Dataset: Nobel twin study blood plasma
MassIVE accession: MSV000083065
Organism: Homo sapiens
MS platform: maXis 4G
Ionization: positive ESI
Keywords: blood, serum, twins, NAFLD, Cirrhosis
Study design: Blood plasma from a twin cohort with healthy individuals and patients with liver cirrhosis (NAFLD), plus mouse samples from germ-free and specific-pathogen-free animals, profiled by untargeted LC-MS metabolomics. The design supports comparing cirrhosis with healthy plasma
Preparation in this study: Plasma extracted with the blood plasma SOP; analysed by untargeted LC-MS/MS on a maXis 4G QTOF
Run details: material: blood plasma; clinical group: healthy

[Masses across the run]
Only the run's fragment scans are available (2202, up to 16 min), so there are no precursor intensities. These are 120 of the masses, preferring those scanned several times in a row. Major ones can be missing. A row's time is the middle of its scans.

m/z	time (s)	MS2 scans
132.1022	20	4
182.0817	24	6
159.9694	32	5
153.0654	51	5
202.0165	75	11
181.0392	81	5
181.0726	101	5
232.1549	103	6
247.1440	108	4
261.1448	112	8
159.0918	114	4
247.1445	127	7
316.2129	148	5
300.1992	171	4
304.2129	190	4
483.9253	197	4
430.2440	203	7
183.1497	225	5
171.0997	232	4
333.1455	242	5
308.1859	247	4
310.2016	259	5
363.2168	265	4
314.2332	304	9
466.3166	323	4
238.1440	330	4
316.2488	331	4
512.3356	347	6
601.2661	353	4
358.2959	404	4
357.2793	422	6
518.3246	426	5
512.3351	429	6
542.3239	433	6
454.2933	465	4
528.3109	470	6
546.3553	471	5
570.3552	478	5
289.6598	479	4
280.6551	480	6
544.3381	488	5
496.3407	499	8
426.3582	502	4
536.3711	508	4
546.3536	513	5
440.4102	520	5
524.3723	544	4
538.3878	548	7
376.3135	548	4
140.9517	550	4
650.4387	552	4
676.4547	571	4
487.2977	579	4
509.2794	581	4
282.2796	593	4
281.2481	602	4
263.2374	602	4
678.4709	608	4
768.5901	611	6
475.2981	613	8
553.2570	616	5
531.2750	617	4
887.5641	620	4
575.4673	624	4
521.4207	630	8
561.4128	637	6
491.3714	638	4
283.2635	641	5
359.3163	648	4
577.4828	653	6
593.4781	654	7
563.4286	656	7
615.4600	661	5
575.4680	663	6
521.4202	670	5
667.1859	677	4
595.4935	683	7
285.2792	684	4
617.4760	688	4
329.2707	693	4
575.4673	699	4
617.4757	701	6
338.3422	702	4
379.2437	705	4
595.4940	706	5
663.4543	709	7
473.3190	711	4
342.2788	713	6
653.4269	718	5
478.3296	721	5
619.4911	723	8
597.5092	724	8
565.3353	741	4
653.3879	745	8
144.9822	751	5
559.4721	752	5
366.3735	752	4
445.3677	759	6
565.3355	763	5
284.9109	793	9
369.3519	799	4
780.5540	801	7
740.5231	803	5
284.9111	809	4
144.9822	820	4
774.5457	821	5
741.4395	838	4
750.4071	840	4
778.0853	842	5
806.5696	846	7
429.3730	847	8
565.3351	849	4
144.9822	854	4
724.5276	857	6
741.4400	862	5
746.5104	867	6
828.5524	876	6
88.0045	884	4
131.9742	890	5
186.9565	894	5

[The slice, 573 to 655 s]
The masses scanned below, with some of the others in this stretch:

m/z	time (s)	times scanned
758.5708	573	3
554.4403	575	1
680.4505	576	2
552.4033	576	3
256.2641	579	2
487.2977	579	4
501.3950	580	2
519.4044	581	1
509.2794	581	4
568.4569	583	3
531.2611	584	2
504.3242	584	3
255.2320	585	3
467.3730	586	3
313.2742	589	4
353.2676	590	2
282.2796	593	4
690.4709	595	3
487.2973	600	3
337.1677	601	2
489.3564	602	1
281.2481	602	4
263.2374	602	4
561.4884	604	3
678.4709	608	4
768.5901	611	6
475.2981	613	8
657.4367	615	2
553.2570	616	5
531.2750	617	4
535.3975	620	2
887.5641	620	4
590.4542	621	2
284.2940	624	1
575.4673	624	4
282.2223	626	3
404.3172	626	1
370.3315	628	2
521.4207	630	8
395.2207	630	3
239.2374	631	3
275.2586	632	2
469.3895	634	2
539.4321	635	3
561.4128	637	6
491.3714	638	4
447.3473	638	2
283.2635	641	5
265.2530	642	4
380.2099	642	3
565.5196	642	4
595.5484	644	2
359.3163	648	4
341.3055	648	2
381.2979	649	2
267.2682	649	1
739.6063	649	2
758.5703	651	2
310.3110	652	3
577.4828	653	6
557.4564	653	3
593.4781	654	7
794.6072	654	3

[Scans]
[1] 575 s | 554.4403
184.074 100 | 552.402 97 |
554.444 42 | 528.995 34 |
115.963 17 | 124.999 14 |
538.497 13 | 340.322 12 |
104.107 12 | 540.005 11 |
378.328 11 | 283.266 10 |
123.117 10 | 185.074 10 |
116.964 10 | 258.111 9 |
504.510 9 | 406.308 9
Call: Low-mass fragments fit 123.117 C9H15+, 104.107 C5H14NO+.

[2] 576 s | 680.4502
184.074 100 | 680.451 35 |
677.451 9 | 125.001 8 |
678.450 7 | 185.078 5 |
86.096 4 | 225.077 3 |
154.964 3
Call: C34H67NO10P+; most likely C34H66NO10P as [M+H]+. No structure assigned. Confidence 0.77. Class: Glycerophospholipids. A better scan would help confirm this.
Peaks:
680.451 C34H67NO10P+ precursor
184.074 C5H15NO4P+
125.001 C2H6O4P+

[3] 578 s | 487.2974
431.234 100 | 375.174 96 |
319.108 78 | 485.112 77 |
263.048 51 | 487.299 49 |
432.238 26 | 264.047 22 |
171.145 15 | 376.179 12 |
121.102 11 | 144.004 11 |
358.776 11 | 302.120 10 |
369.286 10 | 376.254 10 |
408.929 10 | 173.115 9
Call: Ion formula probably C29H44O4P+. Confidence 0.59.
Candidates for C29H43O4P [M+H]+, with the chance of each:
CC(C)(C)c1cc2c(c(C(C)(C)C)c1)OP(=O)(O)Oc1c(cc(C(C)(C)C)cc1C(C)(C)C)C2, p=0.38
other, p=0.62
Peaks:
487.299 C29H44O4P+ precursor
431.234 C25H36O4P+ (C4H8 lost)
375.174 C21H28O4P+
263.048 C13H12O4P+
121.102 C9H13+

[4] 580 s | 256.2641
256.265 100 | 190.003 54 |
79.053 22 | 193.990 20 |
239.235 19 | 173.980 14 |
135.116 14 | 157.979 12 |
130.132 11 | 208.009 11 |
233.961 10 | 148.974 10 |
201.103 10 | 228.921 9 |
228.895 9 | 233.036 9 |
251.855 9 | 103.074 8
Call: Ion formula probably C16H34NO+. A better scan would help confirm this.

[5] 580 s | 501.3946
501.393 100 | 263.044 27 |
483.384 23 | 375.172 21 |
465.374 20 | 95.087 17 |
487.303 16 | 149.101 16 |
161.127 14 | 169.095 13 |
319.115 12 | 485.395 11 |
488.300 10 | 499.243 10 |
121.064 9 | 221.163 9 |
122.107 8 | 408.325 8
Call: Ion formula probably C32H53O4+.

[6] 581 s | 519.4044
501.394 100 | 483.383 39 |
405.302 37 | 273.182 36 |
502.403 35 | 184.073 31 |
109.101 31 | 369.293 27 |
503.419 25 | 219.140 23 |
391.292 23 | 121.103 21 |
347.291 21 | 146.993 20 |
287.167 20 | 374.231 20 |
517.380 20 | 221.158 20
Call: Precursor loses H2O to 501.394, 2 H2O to 483.383. Low-mass fragments fit 109.101 C8H13+.

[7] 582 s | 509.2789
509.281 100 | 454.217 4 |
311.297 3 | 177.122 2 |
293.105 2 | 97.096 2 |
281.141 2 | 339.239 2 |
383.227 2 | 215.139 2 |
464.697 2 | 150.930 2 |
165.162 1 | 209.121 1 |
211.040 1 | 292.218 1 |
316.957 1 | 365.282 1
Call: Ion formula probably C29H43NaO4P+. This ion alone may not settle the call.

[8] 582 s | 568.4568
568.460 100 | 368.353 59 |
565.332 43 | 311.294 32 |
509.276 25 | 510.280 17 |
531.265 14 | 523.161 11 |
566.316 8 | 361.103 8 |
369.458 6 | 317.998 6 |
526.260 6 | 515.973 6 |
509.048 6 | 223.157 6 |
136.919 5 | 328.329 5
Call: Ion formula probably C33H62NO6+. A better scan would help confirm this.

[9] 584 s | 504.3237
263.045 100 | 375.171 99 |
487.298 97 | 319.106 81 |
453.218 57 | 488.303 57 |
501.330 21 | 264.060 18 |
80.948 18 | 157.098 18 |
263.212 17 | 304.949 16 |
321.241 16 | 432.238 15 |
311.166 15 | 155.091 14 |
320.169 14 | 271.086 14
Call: Ion formula probably C31H42N3O3+. A better scan would help confirm this.

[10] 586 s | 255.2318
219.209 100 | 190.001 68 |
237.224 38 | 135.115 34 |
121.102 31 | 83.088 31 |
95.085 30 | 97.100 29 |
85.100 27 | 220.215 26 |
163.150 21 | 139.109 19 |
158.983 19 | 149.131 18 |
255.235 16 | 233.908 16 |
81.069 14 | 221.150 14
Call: Composition C16H31O2+; not identified further. Some main peaks are unassigned, so the spectrum may be mixed.

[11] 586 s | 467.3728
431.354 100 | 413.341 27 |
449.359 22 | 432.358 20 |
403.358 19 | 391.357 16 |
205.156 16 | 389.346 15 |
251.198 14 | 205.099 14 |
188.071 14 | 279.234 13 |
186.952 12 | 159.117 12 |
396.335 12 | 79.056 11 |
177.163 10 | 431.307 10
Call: Ion formula probably C28H51O5+.

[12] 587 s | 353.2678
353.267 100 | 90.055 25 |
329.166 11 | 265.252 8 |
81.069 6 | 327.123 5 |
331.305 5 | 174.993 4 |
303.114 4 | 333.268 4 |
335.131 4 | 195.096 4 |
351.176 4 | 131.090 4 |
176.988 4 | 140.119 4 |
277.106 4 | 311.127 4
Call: Ion formula probably C19H38NaO4+. This ion alone may not settle the call.

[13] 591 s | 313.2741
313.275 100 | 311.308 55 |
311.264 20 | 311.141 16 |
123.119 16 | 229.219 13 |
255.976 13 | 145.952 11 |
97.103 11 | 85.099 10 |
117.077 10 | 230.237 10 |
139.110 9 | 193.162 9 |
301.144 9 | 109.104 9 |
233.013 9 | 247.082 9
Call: Ion formula probably C19H37O3+. A better scan would help confirm this. Some main peaks are unassigned, so the spectrum may be mixed.

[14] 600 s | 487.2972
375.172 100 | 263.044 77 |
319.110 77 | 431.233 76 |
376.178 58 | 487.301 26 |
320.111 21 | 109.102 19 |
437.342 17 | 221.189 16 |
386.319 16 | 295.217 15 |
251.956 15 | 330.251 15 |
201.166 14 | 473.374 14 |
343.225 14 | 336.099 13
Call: C29H44O4P+; most likely C29H43O4P as [M+H]+. No structure assigned.

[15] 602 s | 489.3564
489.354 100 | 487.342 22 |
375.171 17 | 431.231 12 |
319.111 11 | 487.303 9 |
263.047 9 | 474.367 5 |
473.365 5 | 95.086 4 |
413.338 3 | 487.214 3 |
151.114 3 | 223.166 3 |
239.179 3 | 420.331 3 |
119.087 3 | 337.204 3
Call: Ion formula probably C28H50NaO5+. A better scan would help confirm this.

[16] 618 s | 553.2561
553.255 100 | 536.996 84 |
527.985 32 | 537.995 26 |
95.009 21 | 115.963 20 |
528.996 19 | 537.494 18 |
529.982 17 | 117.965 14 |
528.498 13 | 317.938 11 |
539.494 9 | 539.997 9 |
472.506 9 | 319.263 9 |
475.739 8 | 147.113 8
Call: Low-mass fragments fit 147.113 C6H15N2O2+.

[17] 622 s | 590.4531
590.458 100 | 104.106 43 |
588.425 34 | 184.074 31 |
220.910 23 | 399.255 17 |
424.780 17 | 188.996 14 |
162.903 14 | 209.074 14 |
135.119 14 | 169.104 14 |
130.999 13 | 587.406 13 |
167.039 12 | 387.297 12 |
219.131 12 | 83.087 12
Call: Composition C32H65NO6P+; not identified further. A better scan would help confirm this.

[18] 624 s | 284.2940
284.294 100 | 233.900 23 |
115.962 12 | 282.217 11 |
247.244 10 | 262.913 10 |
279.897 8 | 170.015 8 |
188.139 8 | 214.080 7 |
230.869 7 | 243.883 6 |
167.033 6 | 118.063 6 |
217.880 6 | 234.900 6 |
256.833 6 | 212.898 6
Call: Ion formula probably C18H38NO+. A better scan would help confirm this.

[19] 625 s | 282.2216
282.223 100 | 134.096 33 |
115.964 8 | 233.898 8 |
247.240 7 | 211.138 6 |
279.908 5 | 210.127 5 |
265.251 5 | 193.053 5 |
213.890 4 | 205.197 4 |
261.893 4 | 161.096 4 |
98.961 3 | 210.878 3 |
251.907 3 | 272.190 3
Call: [M+H]+ of C20H27N; a weak lead is DBDPA, CC(C)(C)c1ccc(Nc2ccc(C(C)(C)C)cc2)cc1 or something close to it.

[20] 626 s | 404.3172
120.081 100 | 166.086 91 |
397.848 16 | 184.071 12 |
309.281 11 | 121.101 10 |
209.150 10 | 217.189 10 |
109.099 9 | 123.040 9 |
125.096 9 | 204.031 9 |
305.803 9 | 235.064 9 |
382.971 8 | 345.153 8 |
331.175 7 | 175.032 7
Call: [M+H]+ of C25H41NO3; probably Phe-C16:0, CCCCCCCCCCCCCCCC(=O)NC(Cc1ccccc1)C(=O)O or a near isomer. Confidence 0.75. Class: Carboxylic acids and derivatives.
Candidates for C25H41NO3 [M+H]+, with the chance of each:
Phe-C16:0, CCCCCCCCCCCCCCCC(=O)NC(Cc1ccccc1)C(=O)O, p=0.43
other, p=0.57
Peaks:
166.086 C9H12NO2+
125.096 C8H13O+
121.101 C9H13+
120.081 C8H10N+

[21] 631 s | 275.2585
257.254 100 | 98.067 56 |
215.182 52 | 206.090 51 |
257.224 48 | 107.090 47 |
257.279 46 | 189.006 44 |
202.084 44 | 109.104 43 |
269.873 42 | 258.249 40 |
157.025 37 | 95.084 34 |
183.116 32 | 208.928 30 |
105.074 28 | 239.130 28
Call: Ion formula probably C16H35O3+. A better scan would help confirm this. Some main peaks are unassigned, so the spectrum may be mixed.

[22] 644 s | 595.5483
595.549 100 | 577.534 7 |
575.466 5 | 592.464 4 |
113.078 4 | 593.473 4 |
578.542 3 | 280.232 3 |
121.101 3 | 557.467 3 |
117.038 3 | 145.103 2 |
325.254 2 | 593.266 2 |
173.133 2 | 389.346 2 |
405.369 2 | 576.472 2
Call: Low-mass fragments fit 173.133 C13H17+, 121.101 C9H13+.

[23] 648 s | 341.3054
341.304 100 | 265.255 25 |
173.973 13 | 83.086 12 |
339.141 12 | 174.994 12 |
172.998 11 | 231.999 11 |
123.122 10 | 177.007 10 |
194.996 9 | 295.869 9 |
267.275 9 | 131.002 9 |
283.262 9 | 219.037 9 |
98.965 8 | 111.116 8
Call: Ion formula probably C21H41O3+.

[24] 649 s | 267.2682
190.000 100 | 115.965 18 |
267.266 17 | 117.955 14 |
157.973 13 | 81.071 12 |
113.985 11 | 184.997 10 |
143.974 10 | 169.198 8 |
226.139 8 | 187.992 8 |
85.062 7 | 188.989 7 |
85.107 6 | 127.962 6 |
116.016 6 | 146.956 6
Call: Ion formula probably C18H35O+. A better scan would help confirm this. Some main peaks are unassigned, so the spectrum may be mixed.

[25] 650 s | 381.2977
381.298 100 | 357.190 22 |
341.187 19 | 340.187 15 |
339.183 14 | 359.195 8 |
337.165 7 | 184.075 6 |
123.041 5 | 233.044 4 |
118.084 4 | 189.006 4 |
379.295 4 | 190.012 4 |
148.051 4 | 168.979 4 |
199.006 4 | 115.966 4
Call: Composition C21H42NaO4+; not identified further. This ion alone may not settle the call.

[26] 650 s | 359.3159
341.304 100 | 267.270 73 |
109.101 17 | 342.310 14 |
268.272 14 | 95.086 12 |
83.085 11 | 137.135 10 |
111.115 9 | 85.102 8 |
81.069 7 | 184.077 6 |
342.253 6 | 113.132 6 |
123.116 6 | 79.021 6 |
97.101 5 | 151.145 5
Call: A weak lead: MG 18:0, C21H42O4, [M+H]+. A better scan would help confirm this. Confidence 0.54.
Peaks:
341.304 C21H41O3+ (H2O lost)
113.132 C8H17+
109.101 C8H13+
97.101 C7H13+
95.086 C7H11+
85.102 C6H13+
83.085 C6H11+
81.069 C6H9+

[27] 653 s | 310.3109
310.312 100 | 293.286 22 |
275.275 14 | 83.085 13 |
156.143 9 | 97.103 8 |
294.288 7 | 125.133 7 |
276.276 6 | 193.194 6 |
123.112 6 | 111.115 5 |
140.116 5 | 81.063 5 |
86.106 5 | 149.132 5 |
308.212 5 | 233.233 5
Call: Composition C20H40NO+; not identified further.

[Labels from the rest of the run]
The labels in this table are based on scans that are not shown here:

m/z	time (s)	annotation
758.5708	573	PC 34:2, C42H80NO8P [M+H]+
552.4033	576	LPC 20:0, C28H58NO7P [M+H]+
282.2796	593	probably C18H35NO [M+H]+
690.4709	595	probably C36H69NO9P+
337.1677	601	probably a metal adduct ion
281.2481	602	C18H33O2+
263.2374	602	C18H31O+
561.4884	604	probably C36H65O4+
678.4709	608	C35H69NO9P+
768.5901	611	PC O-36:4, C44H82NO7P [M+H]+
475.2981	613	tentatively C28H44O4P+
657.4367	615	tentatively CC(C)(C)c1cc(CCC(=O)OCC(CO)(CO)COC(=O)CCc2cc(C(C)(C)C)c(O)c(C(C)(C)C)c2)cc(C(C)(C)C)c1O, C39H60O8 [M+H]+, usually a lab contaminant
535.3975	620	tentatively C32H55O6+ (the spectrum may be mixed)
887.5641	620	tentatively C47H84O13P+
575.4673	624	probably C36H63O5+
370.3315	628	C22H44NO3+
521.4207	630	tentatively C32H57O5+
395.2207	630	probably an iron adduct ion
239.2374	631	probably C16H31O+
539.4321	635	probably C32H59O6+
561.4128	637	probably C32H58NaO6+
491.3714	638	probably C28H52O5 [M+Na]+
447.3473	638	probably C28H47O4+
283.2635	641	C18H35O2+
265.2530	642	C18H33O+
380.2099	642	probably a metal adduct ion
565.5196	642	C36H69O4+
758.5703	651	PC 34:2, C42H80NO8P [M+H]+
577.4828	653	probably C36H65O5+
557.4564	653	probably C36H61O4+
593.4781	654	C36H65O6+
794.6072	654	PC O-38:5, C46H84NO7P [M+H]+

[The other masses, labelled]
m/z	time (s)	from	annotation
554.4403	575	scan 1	unknown
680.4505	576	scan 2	probably C34H66NO10P [M+H]+
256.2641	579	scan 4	tentatively C16H34NO+
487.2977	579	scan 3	tentatively C29H44O4P+
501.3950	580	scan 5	tentatively C32H53O4+
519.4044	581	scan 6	unknown
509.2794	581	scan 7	tentatively C29H43NaO4P+
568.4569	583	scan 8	tentatively C33H62NO6+
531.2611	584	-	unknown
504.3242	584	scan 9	tentatively C31H42N3O3+
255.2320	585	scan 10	probably C16H31O2+ (the spectrum may be mixed)
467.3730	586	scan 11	tentatively C28H51O5+
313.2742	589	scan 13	tentatively C19H37O3+ (the spectrum may be mixed)
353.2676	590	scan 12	tentatively C19H38NaO4+
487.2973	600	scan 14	probably C29H43O4P [M+H]+
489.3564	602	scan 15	tentatively C28H50NaO5+
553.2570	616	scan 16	unknown
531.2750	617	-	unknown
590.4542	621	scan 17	probably C32H65NO6P+
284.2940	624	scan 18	tentatively C18H38NO+
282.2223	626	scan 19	tentatively DBDPA or an isomer, C20H27N [M+H]+, usually a lab contaminant
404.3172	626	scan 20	likely Phe-C16:0 or an isomer, C25H41NO3 [M+H]+
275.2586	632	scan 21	tentatively C16H35O3+ (the spectrum may be mixed)
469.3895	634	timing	probably [M+H]+ of the molecule that gives 491.3714 (C28H52O5)
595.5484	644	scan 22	unknown
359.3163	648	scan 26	tentatively MG 18:0, C21H42O4 [M+H]+
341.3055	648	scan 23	tentatively C21H41O3+
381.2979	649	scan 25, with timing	probably [M+Na]+ of the molecule that gives 359.3163 (tentatively MG 18:0)
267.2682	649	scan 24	tentatively C18H35O+ (the spectrum may be mixed)
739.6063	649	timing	probably [2M+Na]+ of the molecule that gives 359.3163 (tentatively MG 18:0)
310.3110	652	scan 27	probably C20H40NO+

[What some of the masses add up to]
- At 638 s, 2 masses probably come from one molecule, C28H52O5: 491.3714 [M+Na]+ and 469.3895 [M+H]+.
- At 648 s, 3 masses probably come from one molecule, tentatively MG 18:0 (C21H42O4): 359.3163 [M+H]+, 381.2979 [M+Na]+ and 739.6063 [2M+Na]+.